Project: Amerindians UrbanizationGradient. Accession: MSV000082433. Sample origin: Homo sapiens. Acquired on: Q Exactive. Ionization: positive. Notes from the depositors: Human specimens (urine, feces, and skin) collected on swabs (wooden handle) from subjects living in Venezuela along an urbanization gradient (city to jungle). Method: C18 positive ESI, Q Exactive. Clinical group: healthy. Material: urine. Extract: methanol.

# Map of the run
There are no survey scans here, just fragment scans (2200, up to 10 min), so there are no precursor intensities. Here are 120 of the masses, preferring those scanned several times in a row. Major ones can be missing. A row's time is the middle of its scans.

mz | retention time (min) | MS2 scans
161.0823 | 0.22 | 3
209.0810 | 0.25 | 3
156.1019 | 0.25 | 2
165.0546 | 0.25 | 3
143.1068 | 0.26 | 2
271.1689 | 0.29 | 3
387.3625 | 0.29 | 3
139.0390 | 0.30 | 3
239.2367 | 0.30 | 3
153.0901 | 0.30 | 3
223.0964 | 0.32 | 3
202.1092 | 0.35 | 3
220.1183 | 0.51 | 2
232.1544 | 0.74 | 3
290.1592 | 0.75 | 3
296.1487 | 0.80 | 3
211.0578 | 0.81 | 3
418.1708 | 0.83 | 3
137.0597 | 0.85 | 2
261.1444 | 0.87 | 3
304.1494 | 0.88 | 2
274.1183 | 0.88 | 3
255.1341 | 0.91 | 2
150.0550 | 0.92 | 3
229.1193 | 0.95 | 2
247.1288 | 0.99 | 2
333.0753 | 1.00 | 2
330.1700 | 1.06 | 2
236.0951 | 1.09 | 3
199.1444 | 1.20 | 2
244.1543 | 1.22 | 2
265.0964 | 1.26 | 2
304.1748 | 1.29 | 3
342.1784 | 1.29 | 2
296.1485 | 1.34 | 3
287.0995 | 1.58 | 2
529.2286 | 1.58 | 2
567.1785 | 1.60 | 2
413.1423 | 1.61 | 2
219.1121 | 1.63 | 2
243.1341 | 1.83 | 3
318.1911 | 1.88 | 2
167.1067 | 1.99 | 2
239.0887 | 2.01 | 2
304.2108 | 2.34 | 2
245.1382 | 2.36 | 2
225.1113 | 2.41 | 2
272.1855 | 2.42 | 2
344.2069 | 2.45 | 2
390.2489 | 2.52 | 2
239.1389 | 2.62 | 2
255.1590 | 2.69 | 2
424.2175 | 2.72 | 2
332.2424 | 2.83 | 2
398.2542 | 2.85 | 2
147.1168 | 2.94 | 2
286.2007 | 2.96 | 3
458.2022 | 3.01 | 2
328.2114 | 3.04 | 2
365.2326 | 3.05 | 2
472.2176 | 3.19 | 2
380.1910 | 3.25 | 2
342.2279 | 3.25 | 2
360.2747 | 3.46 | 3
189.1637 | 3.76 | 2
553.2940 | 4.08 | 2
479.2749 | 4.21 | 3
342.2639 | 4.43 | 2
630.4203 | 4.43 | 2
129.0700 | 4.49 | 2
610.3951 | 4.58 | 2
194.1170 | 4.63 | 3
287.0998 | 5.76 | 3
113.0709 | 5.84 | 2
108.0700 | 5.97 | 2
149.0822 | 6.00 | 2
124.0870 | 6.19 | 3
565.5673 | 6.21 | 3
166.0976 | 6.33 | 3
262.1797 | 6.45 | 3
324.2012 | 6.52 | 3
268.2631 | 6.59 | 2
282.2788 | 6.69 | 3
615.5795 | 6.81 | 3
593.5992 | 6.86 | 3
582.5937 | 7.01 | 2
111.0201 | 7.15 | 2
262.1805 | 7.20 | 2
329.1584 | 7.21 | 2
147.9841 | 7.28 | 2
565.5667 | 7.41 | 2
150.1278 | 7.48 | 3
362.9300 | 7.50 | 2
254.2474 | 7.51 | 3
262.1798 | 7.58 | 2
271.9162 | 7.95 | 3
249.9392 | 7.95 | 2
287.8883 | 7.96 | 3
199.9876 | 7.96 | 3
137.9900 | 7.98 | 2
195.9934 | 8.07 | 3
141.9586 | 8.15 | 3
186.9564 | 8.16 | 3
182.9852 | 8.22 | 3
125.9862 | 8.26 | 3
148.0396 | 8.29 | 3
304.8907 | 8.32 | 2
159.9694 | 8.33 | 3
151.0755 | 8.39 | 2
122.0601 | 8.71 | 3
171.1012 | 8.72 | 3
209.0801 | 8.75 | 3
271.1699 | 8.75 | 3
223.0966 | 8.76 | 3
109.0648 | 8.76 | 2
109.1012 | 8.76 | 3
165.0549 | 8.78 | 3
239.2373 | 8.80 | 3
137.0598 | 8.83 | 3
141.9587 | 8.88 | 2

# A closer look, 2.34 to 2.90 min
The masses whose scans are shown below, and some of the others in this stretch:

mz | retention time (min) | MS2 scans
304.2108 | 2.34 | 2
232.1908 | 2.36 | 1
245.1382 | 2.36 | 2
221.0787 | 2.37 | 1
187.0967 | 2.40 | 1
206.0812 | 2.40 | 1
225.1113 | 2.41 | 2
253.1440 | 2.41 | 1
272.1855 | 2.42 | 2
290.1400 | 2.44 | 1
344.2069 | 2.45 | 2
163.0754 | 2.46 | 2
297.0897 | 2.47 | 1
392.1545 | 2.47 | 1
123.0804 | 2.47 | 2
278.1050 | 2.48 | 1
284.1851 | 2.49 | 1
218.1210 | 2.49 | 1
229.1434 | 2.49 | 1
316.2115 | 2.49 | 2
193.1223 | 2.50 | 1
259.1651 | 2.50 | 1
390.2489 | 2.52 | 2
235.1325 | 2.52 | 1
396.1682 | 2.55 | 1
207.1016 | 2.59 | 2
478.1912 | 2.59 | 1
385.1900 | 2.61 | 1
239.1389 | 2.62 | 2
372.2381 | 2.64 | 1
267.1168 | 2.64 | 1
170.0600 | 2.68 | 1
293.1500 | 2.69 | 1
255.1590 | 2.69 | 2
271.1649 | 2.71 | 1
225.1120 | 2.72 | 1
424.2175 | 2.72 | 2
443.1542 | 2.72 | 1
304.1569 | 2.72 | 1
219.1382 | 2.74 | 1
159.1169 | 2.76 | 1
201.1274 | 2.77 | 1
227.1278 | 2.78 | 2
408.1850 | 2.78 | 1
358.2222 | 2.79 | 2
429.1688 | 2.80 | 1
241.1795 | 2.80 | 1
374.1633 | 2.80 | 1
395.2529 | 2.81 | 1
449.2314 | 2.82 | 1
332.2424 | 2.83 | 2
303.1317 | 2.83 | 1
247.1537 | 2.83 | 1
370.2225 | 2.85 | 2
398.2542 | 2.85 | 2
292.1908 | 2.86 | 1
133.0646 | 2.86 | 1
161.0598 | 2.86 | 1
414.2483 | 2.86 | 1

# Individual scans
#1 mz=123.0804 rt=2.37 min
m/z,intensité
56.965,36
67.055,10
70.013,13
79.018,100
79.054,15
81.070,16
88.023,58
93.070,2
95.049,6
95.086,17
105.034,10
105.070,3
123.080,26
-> C8H11O+; most likely C8H10O as [M+H]+. No structure assigned.
Peak formulas, by exact mass: m/z 123.080 C8H11O+ (precursor) | m/z 95.086 C7H11+ | m/z 95.049 C6H7O+ | m/z 81.070 C6H9+ | m/z 79.054 C6H7+ | m/z 79.018 C5H3O+ | m/z 67.055 C5H7+

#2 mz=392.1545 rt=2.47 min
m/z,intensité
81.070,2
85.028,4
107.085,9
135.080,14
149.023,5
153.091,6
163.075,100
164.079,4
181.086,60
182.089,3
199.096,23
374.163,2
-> C16H26NO10+; most likely C16H22O10 as [M+NH4]+. No structure assigned.
Structure candidates for C16H22O10 [M+NH4]+, most likely first: CC(=CC1C(C(=O)OC2OC(C(=O)O)C(O)C(O)C2O)C1(C)C)C(=O)O 13% | none of these 87%
Peak formulas, by exact mass: m/z 199.096 C10H15O4+ | m/z 181.086 C10H13O3+ | m/z 163.075 C10H11O2+ | m/z 153.091 C9H13O2+ | m/z 149.023 C8H5O3+ | m/z 135.080 C9H11O+ | m/z 107.085 C8H11+

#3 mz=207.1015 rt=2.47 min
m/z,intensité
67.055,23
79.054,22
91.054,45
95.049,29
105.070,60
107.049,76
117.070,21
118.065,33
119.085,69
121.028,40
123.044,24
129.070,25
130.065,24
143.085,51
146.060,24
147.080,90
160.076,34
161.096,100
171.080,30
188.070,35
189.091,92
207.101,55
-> The ion is C12H15O3+.
Peak formulas, by exact mass: m/z 207.101 C12H15O3+ (precursor) | m/z 189.091 C12H13O2+ | m/z 171.080 C12H11O+ | m/z 161.096 C11H13O+ | m/z 147.080 C10H11O+ | m/z 143.085 C11H11+ | m/z 129.070 C10H9+ | m/z 123.044 C7H7O2+ | m/z 121.028 C7H5O2+ | m/z 119.085 C9H11+ | m/z 117.070 C9H9+ | m/z 107.049 C7H7O+ | m/z 105.070 C8H9+ | m/z 95.049 C6H7O+ | m/z 91.054 C7H7+ | m/z 79.054 C6H7+ | m/z 67.055 C5H7+

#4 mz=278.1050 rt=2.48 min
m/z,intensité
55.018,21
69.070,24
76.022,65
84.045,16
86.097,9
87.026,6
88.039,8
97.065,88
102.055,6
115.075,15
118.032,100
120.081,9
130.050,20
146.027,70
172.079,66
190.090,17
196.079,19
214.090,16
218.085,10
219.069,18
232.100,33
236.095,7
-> C11H20NO5S+; most likely C11H19NO5S as [M+H]+. No structure assigned. Likely class: Carboxylic acids and derivatives.
Structure candidates for C11H19NO5S [M+H]+, most likely first: 6-(2-acetamido-2-carboxyethyl)sulfanylhexanoic acid, CC(=O)NC(CSCCCCCC(=O)O)C(=O)O 12% | CCCC(CC(=O)O)SCC(NC(C)=O)C(=O)O (in silico) 12% | none of these 76%
Peak formulas, by exact mass: m/z 236.095 C9H18NO4S+ | m/z 232.100 C10H18NO3S+ | m/z 219.069 C9H15O4S+ | m/z 218.085 C9H16NO3S+ | m/z 214.090 C10H16NO2S+ | m/z 196.079 C10H14NOS+ | m/z 190.090 C8H16NO2S+ | m/z 172.079 C8H14NOS+ | m/z 146.027 C5H8NO2S+ | m/z 130.050 C5H8NO3+ | m/z 120.081 C8H10N+ | m/z 118.032 C4H8NOS+ | m/z 115.075 C6H11O2+ | m/z 102.055 C4H8NO2+ | m/z 97.065 C6H9O+ | m/z 88.039 C3H6NO2+ | m/z 87.026 C4H7S+ | m/z 86.097 C5H12N+ | m/z 84.045 C4H6NO+ | m/z 76.022 C2H6NS+ | m/z 69.070 C5H9+ | m/z 55.018 C3H3O+

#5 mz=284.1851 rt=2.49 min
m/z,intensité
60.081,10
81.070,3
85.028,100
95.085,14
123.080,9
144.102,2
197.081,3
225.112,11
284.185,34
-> Level 3: CAR 8:2 | C15H25NO4 | [M+H]+.
Peak formulas, by exact mass: m/z 284.185 C15H26NO4+ (precursor) | m/z 225.112 C12H17O4+ | m/z 123.080 C8H11O+ | m/z 95.085 C7H11+ | m/z 85.028 C4H5O2+ | m/z 60.081 C3H10N+

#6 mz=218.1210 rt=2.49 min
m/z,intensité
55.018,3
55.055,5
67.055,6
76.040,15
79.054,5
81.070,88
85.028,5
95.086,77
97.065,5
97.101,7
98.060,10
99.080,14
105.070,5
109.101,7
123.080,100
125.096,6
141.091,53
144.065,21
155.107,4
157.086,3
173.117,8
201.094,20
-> Ion formula probably C10H20NO2S+.
Peak formulas, by exact mass: m/z 201.094 C10H17O2S+ | m/z 155.107 C9H15O2+ | m/z 141.091 C8H13O2+ | m/z 125.096 C8H13O+ | m/z 123.080 C8H11O+ | m/z 109.101 C8H13+ | m/z 105.070 C8H9+ | m/z 99.080 C6H11O+ | m/z 98.060 C5H8NO+ | m/z 97.101 C7H13+ | m/z 97.065 C6H9O+ | m/z 95.086 C7H11+ | m/z 85.028 C4H5O2+ | m/z 81.070 C6H9+ | m/z 79.054 C6H7+ | m/z 76.040 C2H6NO2+ | m/z 67.055 C5H7+ | m/z 55.055 C4H7+

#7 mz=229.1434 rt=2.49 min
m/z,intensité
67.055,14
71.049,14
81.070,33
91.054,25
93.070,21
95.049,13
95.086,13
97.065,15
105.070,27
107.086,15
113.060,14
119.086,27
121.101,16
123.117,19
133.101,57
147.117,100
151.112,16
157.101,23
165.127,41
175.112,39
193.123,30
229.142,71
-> [M+H]+ of C12H20O4. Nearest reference: FA 12:2;O2; the fit is partial. Class: fatty acid.
Peak formulas, by exact mass: m/z 229.142 C12H21O4+ (precursor) | m/z 193.123 C12H17O2+ | m/z 175.112 C12H15O+ | m/z 165.127 C11H17O+ | m/z 157.101 C12H13+ | m/z 147.117 C11H15+ | m/z 133.101 C10H13+ | m/z 123.117 C9H15+ | m/z 121.101 C9H13+ | m/z 119.086 C9H11+ | m/z 113.060 C6H9O2+ | m/z 107.086 C8H11+ | m/z 105.070 C8H9+ | m/z 97.065 C6H9O+ | m/z 95.086 C7H11+ | m/z 95.049 C6H7O+ | m/z 93.070 C7H9+ | m/z 91.054 C7H7+ | m/z 81.070 C6H9+ | m/z 71.049 C4H7O+ | m/z 67.055 C5H7+

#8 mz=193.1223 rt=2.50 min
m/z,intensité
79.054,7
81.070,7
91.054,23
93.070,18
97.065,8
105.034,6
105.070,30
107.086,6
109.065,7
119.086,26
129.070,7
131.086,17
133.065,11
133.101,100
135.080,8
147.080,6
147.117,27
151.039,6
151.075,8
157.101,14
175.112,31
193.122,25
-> The ion is C12H17O2+.
Peak formulas, by exact mass: m/z 193.122 C12H17O2+ (precursor) | m/z 175.112 C12H15O+ | m/z 157.101 C12H13+ | m/z 151.075 C9H11O2+ | m/z 147.117 C11H15+ | m/z 147.080 C10H11O+ | m/z 135.080 C9H11O+ | m/z 133.101 C10H13+ | m/z 133.065 C9H9O+ | m/z 131.086 C10H11+ | m/z 129.070 C10H9+ | m/z 119.086 C9H11+ | m/z 109.065 C7H9O+ | m/z 107.086 C8H11+ | m/z 105.070 C8H9+ | m/z 105.034 C7H5O+ | m/z 97.065 C6H9O+ | m/z 93.070 C7H9+ | m/z 91.054 C7H7+ | m/z 81.070 C6H9+ | m/z 79.054 C6H7+

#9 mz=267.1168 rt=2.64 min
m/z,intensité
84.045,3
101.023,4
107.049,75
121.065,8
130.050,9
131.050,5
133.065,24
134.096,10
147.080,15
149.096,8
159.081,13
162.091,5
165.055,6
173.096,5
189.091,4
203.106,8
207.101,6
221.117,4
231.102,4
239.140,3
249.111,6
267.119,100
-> Low-mass fragments fit 134.096 C9H12N+, 130.050 C5H8NO3+, 101.023 C4H5O3+. Formula candidates: C13H19N2O2S+, score 0.11. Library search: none.

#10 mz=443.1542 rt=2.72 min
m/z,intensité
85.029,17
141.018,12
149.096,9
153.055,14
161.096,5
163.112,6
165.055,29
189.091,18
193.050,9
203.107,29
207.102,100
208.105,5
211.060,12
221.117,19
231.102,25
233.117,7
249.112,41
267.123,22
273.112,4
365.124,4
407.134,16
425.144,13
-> The ion is C20H27O11+.
Peak formulas, by exact mass: m/z 425.144 C20H25O10+ | m/z 407.134 C20H23O9+ | m/z 365.124 C18H21O8+ | m/z 273.112 C16H17O4+ | m/z 267.123 C14H19O5+ | m/z 249.112 C14H17O4+ | m/z 233.117 C14H17O3+ | m/z 231.102 C14H15O3+ | m/z 221.117 C13H17O3+ | m/z 211.060 C10H11O5+ | m/z 207.102 C12H15O3+ | m/z 203.107 C13H15O2+ | m/z 193.050 C10H9O4+ | m/z 189.091 C12H13O2+ | m/z 165.055 C9H9O3+ | m/z 163.112 C11H15O+ | m/z 161.096 C11H13O+ | m/z 153.055 C8H9O3+ | m/z 149.096 C10H13O+ | m/z 141.018 C6H5O4+ | m/z 85.029 C4H5O2+

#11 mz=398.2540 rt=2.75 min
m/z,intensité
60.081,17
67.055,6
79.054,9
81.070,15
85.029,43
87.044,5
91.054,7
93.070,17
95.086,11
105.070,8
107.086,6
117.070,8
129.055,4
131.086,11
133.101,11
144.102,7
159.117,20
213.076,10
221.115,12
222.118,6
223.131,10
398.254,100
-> [M+H]+ of CAR 14:3;O2, C21H35NO6 (rule-based lipid annotation).
Peak formulas, by exact mass: m/z 398.254 C21H36NO6+ (precursor) | m/z 213.076 C10H13O5+ | m/z 159.117 C12H15+ | m/z 144.102 C7H14NO2+ | m/z 133.101 C10H13+ | m/z 131.086 C10H11+ | m/z 129.055 C6H9O3+ | m/z 117.070 C9H9+ | m/z 107.086 C8H11+ | m/z 105.070 C8H9+ | m/z 95.086 C7H11+ | m/z 93.070 C7H9+ | m/z 91.054 C7H7+ | m/z 87.044 C4H7O2+ | m/z 85.029 C4H5O2+ | m/z 81.070 C6H9+ | m/z 79.054 C6H7+ | m/z 67.055 C5H7+ | m/z 60.081 C3H10N+

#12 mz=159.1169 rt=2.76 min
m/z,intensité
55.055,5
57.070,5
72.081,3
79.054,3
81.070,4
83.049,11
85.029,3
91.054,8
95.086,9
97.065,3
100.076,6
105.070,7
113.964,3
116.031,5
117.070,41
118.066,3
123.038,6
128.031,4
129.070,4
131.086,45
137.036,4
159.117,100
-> The ion is C12H15+.
Peak formulas, by exact mass: m/z 159.117 C12H15+ (precursor) | m/z 131.086 C10H11+ | m/z 129.070 C10H9+ | m/z 117.070 C9H9+ | m/z 105.070 C8H9+ | m/z 95.086 C7H11+ | m/z 91.054 C7H7+ | m/z 81.070 C6H9+ | m/z 79.054 C6H7+ | m/z 57.070 C4H9+ | m/z 55.055 C4H7+

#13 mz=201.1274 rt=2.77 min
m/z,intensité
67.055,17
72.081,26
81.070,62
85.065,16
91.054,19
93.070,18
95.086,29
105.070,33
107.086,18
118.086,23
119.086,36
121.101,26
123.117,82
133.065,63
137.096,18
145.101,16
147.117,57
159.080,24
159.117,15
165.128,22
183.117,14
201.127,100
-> Neutral losses: H2O to 183.117, C2H2O to 159.117, C3H6 to 159.080, C5H8 to 133.065. Low-mass fragments fit 159.117 C12H15+, 147.117 C11H15+, 145.101 C11H13+, 123.117 C9H15+, 121.101 C9H13+, 119.086 C9H11+, 107.086 C8H11+, 105.070 C8H9+, 95.086 C7H11+, 93.070 C7H9+, 91.054 C7H7+, 81.070 C6H9+, 67.055 C5H7+. Commonly read as 91.054 (benzyl or tropylium), though other structures fit. No formula scored well. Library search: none.

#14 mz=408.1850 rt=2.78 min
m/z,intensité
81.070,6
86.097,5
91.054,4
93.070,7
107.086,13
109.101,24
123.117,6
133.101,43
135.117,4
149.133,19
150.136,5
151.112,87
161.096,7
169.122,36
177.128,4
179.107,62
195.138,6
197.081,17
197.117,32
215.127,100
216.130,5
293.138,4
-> C17H30NO10+; most likely C17H26O10 as [M+NH4]+. No structure assigned.
Peak formulas, by exact mass: m/z 293.138 C16H21O5+ | m/z 215.127 C11H19O4+ | m/z 197.117 C11H17O3+ | m/z 197.081 C10H13O4+ | m/z 195.138 C12H19O2+ | m/z 179.107 C11H15O2+ | m/z 177.128 C12H17O+ | m/z 169.122 C10H17O2+ | m/z 161.096 C11H13O+ | m/z 151.112 C10H15O+ | m/z 149.133 C11H17+ | m/z 135.117 C10H15+ | m/z 133.101 C10H13+ | m/z 123.117 C9H15+ | m/z 109.101 C8H13+ | m/z 107.086 C8H11+ | m/z 93.070 C7H9+ | m/z 91.054 C7H7+ | m/z 81.070 C6H9+

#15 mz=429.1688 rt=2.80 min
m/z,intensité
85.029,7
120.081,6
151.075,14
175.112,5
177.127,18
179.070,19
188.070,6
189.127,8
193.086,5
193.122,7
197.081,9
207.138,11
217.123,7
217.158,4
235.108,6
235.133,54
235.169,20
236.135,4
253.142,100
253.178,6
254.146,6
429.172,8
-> Low-mass fragments fit 120.081 C8H10N+, 85.029 C4H5O2+. No formula scored well. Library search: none.

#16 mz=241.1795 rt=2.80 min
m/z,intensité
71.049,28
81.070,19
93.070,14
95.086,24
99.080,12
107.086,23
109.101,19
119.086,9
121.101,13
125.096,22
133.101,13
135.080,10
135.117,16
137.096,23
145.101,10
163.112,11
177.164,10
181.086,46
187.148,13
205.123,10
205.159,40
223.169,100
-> C14H25O3+; most likely C14H24O3 as [M+H]+. No structure assigned.
Peak formulas, by exact mass: m/z 223.169 C14H23O2+ | m/z 205.159 C14H21O+ | m/z 187.148 C14H19+ | m/z 177.164 C13H21+ | m/z 163.112 C11H15O+ | m/z 145.101 C11H13+ | m/z 137.096 C9H13O+ | m/z 135.117 C10H15+ | m/z 125.096 C8H13O+ | m/z 121.101 C9H13+ | m/z 119.086 C9H11+ | m/z 109.101 C8H13+ | m/z 107.086 C8H11+ | m/z 99.080 C6H11O+ | m/z 95.086 C7H11+ | m/z 93.070 C7H9+ | m/z 81.070 C6H9+ | m/z 71.049 C4H7O+

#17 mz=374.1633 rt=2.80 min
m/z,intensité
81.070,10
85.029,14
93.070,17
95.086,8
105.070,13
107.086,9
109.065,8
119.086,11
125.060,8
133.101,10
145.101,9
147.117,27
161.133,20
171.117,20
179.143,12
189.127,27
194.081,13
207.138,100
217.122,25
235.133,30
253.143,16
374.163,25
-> Ion formula probably C17H28NO6S+.
Peak formulas, by exact mass: m/z 374.163 C17H28NO6S+ (precursor) | m/z 253.143 C14H21O4+ | m/z 235.133 C14H19O3+ | m/z 217.122 C14H17O2+ | m/z 207.138 C13H19O2+ | m/z 194.081 C10H12NO3+ | m/z 189.127 C13H17O+ | m/z 179.143 C12H19O+ | m/z 171.117 C13H15+ | m/z 161.133 C12H17+ | m/z 147.117 C11H15+ | m/z 145.101 C11H13+ | m/z 133.101 C10H13+ | m/z 125.060 C7H9O2+ | m/z 119.086 C9H11+ | m/z 109.065 C7H9O+ | m/z 107.086 C8H11+ | m/z 105.070 C8H9+ | m/z 95.086 C7H11+ | m/z 93.070 C7H9+ | m/z 85.029 C4H5O2+ | m/z 81.070 C6H9+

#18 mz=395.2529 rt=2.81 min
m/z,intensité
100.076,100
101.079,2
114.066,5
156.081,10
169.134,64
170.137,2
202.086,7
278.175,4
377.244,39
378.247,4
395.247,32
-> Ion formula probably C21H35N2O5+. This scan alone may not settle the call.
Peak formulas, by exact mass: m/z 377.244 C21H33N2O4+ | m/z 278.175 C16H24NO3+ | m/z 202.086 C12H12NO2+ | m/z 169.134 C9H17N2O+ | m/z 156.081 C11H10N+ | m/z 100.076 C5H10NO+

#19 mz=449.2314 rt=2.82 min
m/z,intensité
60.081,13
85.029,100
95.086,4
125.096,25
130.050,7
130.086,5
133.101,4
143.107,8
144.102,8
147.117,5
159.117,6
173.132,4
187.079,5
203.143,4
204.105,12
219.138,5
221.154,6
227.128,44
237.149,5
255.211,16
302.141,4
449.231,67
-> C20H37N2O7S+; most likely C20H36N2O7S as [M+H]+. No structure assigned.
Structure candidates for C20H36N2O7S [M+H]+, most likely first: CCCCCC(CC(=O)OC(CC(=O)[O-])C[N+](C)(C)C)SCC(NC(C)=O)C(=O)O (in silico) 11% | none of these 89%
Peak formulas, by exact mass: m/z 449.231 C20H37N2O7S+ (precursor) | m/z 255.211 C19H27+ | m/z 237.149 C14H21O3+ | m/z 227.128 C12H19O4+ | m/z 221.154 C14H21O2+ | m/z 219.138 C14H19O2+ | m/z 204.105 C9H18NO2S+ | m/z 203.143 C14H19O+ | m/z 187.079 C9H15O2S+ | m/z 173.132 C13H17+ | m/z 159.117 C12H15+ | m/z 147.117 C11H15+ | m/z 144.102 C7H14NO2+ | m/z 143.107 C8H15O2+ | m/z 130.086 C6H12NO2+ | m/z 130.050 C5H8NO3+ | m/z 125.096 C8H13O+ | m/z 95.086 C7H11+ | m/z 85.029 C4H5O2+ | m/z 60.081 C3H10N+

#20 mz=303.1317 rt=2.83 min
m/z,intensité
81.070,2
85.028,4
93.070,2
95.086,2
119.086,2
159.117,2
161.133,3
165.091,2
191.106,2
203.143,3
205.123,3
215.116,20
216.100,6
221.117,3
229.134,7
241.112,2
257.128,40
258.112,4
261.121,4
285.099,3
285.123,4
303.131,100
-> The ion is C14H20N2NaO4+. This ion alone may not settle the call.

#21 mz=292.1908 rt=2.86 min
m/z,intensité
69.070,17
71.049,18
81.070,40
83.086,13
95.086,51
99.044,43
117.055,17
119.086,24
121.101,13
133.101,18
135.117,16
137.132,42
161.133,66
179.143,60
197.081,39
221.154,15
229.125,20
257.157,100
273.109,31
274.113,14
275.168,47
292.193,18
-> Ion formula probably C17H26NO3+. This ion alone may not settle the call.
Peak formulas, by exact mass: m/z 292.193 C17H26NO3+ (precursor) | m/z 221.154 C14H21O2+ | m/z 179.143 C12H19O+ | m/z 161.133 C12H17+ | m/z 137.132 C10H17+ | m/z 135.117 C10H15+ | m/z 133.101 C10H13+ | m/z 121.101 C9H13+ | m/z 119.086 C9H11+ | m/z 117.055 C5H9O3+ | m/z 99.044 C5H7O2+ | m/z 95.086 C7H11+ | m/z 83.086 C6H11+ | m/z 81.070 C6H9+ | m/z 71.049 C4H7O+ | m/z 69.070 C5H9+

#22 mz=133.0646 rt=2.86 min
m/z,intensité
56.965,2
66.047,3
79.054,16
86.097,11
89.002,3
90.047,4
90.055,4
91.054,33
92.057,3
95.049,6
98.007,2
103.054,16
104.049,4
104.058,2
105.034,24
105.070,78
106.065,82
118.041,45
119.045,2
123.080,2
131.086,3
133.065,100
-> Neutral losses: CO to 105.070, C2H4 to 105.034, CH2O to 103.054, C2H2O to 91.054. Low-mass fragments fit 105.070 C8H9+, 103.054 C8H7+, 91.054 C7H7+, 86.097 C5H12N+, 79.054 C6H7+. Commonly read as 91.054 (benzyl or tropylium), though other structures fit. No formula scored well. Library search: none.

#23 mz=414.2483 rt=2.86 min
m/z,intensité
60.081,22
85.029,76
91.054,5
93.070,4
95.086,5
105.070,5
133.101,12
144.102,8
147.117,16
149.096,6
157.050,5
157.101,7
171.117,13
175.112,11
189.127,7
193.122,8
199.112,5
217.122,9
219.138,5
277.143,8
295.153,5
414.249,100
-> A weak lead: CAR 14:3;O3, C21H35NO7, [M+H]+.
Peak formulas, by exact mass: m/z 414.249 C21H36NO7+ (precursor) | m/z 295.153 C16H23O5+ | m/z 219.138 C14H19O2+ | m/z 217.122 C14H17O2+ | m/z 199.112 C14H15O+ | m/z 193.122 C12H17O2+ | m/z 189.127 C13H17O+ | m/z 175.112 C12H15O+ | m/z 171.117 C13H15+ | m/z 157.101 C12H13+ | m/z 157.050 C7H9O4+ | m/z 149.096 C10H13O+ | m/z 147.117 C11H15+ | m/z 144.102 C7H14NO2+ | m/z 133.101 C10H13+ | m/z 105.070 C8H9+ | m/z 95.086 C7H11+ | m/z 93.070 C7H9+ | m/z 91.054 C7H7+ | m/z 85.029 C4H5O2+ | m/z 60.081 C3H10N+

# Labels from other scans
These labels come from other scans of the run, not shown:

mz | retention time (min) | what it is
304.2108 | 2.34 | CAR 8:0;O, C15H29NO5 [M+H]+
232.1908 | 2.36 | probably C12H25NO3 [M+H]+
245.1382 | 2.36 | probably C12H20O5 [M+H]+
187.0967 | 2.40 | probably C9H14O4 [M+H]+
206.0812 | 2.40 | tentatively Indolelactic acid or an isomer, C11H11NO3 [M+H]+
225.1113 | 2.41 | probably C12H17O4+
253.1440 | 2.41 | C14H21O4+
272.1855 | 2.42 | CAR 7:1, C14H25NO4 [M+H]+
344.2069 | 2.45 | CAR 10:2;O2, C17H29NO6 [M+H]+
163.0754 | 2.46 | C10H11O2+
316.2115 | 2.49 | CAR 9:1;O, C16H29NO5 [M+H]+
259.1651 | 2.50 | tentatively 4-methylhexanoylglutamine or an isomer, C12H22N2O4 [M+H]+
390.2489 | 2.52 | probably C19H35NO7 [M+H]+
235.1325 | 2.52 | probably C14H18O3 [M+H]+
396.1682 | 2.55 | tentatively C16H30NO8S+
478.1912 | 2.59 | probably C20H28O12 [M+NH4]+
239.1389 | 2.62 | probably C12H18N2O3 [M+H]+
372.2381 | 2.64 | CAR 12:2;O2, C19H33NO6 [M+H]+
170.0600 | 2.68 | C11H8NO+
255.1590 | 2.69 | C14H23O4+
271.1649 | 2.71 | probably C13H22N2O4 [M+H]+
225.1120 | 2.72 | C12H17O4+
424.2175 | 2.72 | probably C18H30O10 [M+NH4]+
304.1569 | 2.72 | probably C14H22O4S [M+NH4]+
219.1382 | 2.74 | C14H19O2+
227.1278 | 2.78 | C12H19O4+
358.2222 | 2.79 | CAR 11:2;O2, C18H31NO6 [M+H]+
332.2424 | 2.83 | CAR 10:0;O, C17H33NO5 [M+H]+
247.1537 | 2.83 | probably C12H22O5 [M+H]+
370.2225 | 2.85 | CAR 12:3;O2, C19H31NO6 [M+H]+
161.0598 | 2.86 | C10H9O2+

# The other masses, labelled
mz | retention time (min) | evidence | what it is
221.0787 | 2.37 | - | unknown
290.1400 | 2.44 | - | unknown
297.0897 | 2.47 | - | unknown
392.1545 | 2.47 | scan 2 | probably C16H22O10 [M+NH4]+
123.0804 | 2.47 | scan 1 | probably C8H10O [M+H]+
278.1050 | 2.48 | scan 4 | probably C11H19NO5S [M+H]+
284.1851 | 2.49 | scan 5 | CAR 8:2, C15H25NO4 [M+H]+
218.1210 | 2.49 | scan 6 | tentatively C10H20NO2S+
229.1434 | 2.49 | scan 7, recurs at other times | tentatively FA 12:2;O2 or an isomer, C12H20O4 [M+H]+ (perhaps background, or a peak's tail)
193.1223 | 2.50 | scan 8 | C12H17O2+
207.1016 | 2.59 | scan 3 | C12H15O3+
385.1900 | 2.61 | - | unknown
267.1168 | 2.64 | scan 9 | unknown
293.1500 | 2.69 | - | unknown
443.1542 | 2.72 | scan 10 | C20H27O11+
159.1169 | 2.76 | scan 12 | C12H15+
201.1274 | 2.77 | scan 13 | unknown
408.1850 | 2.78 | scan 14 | probably C17H26O10 [M+NH4]+
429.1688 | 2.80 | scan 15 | unknown
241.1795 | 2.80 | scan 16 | probably C14H24O3 [M+H]+
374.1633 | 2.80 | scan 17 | tentatively C17H28NO6S+
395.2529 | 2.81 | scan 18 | tentatively C21H35N2O5+
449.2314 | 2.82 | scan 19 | probably C20H36N2O7S [M+H]+
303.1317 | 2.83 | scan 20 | probably C14H20N2NaO4+
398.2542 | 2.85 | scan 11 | CAR 14:3;O2, C21H35NO6 [M+H]+
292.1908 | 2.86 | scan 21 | tentatively C17H26NO3+
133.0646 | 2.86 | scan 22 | unknown
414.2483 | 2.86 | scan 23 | tentatively CAR 14:3;O3, C21H35NO7 [M+H]+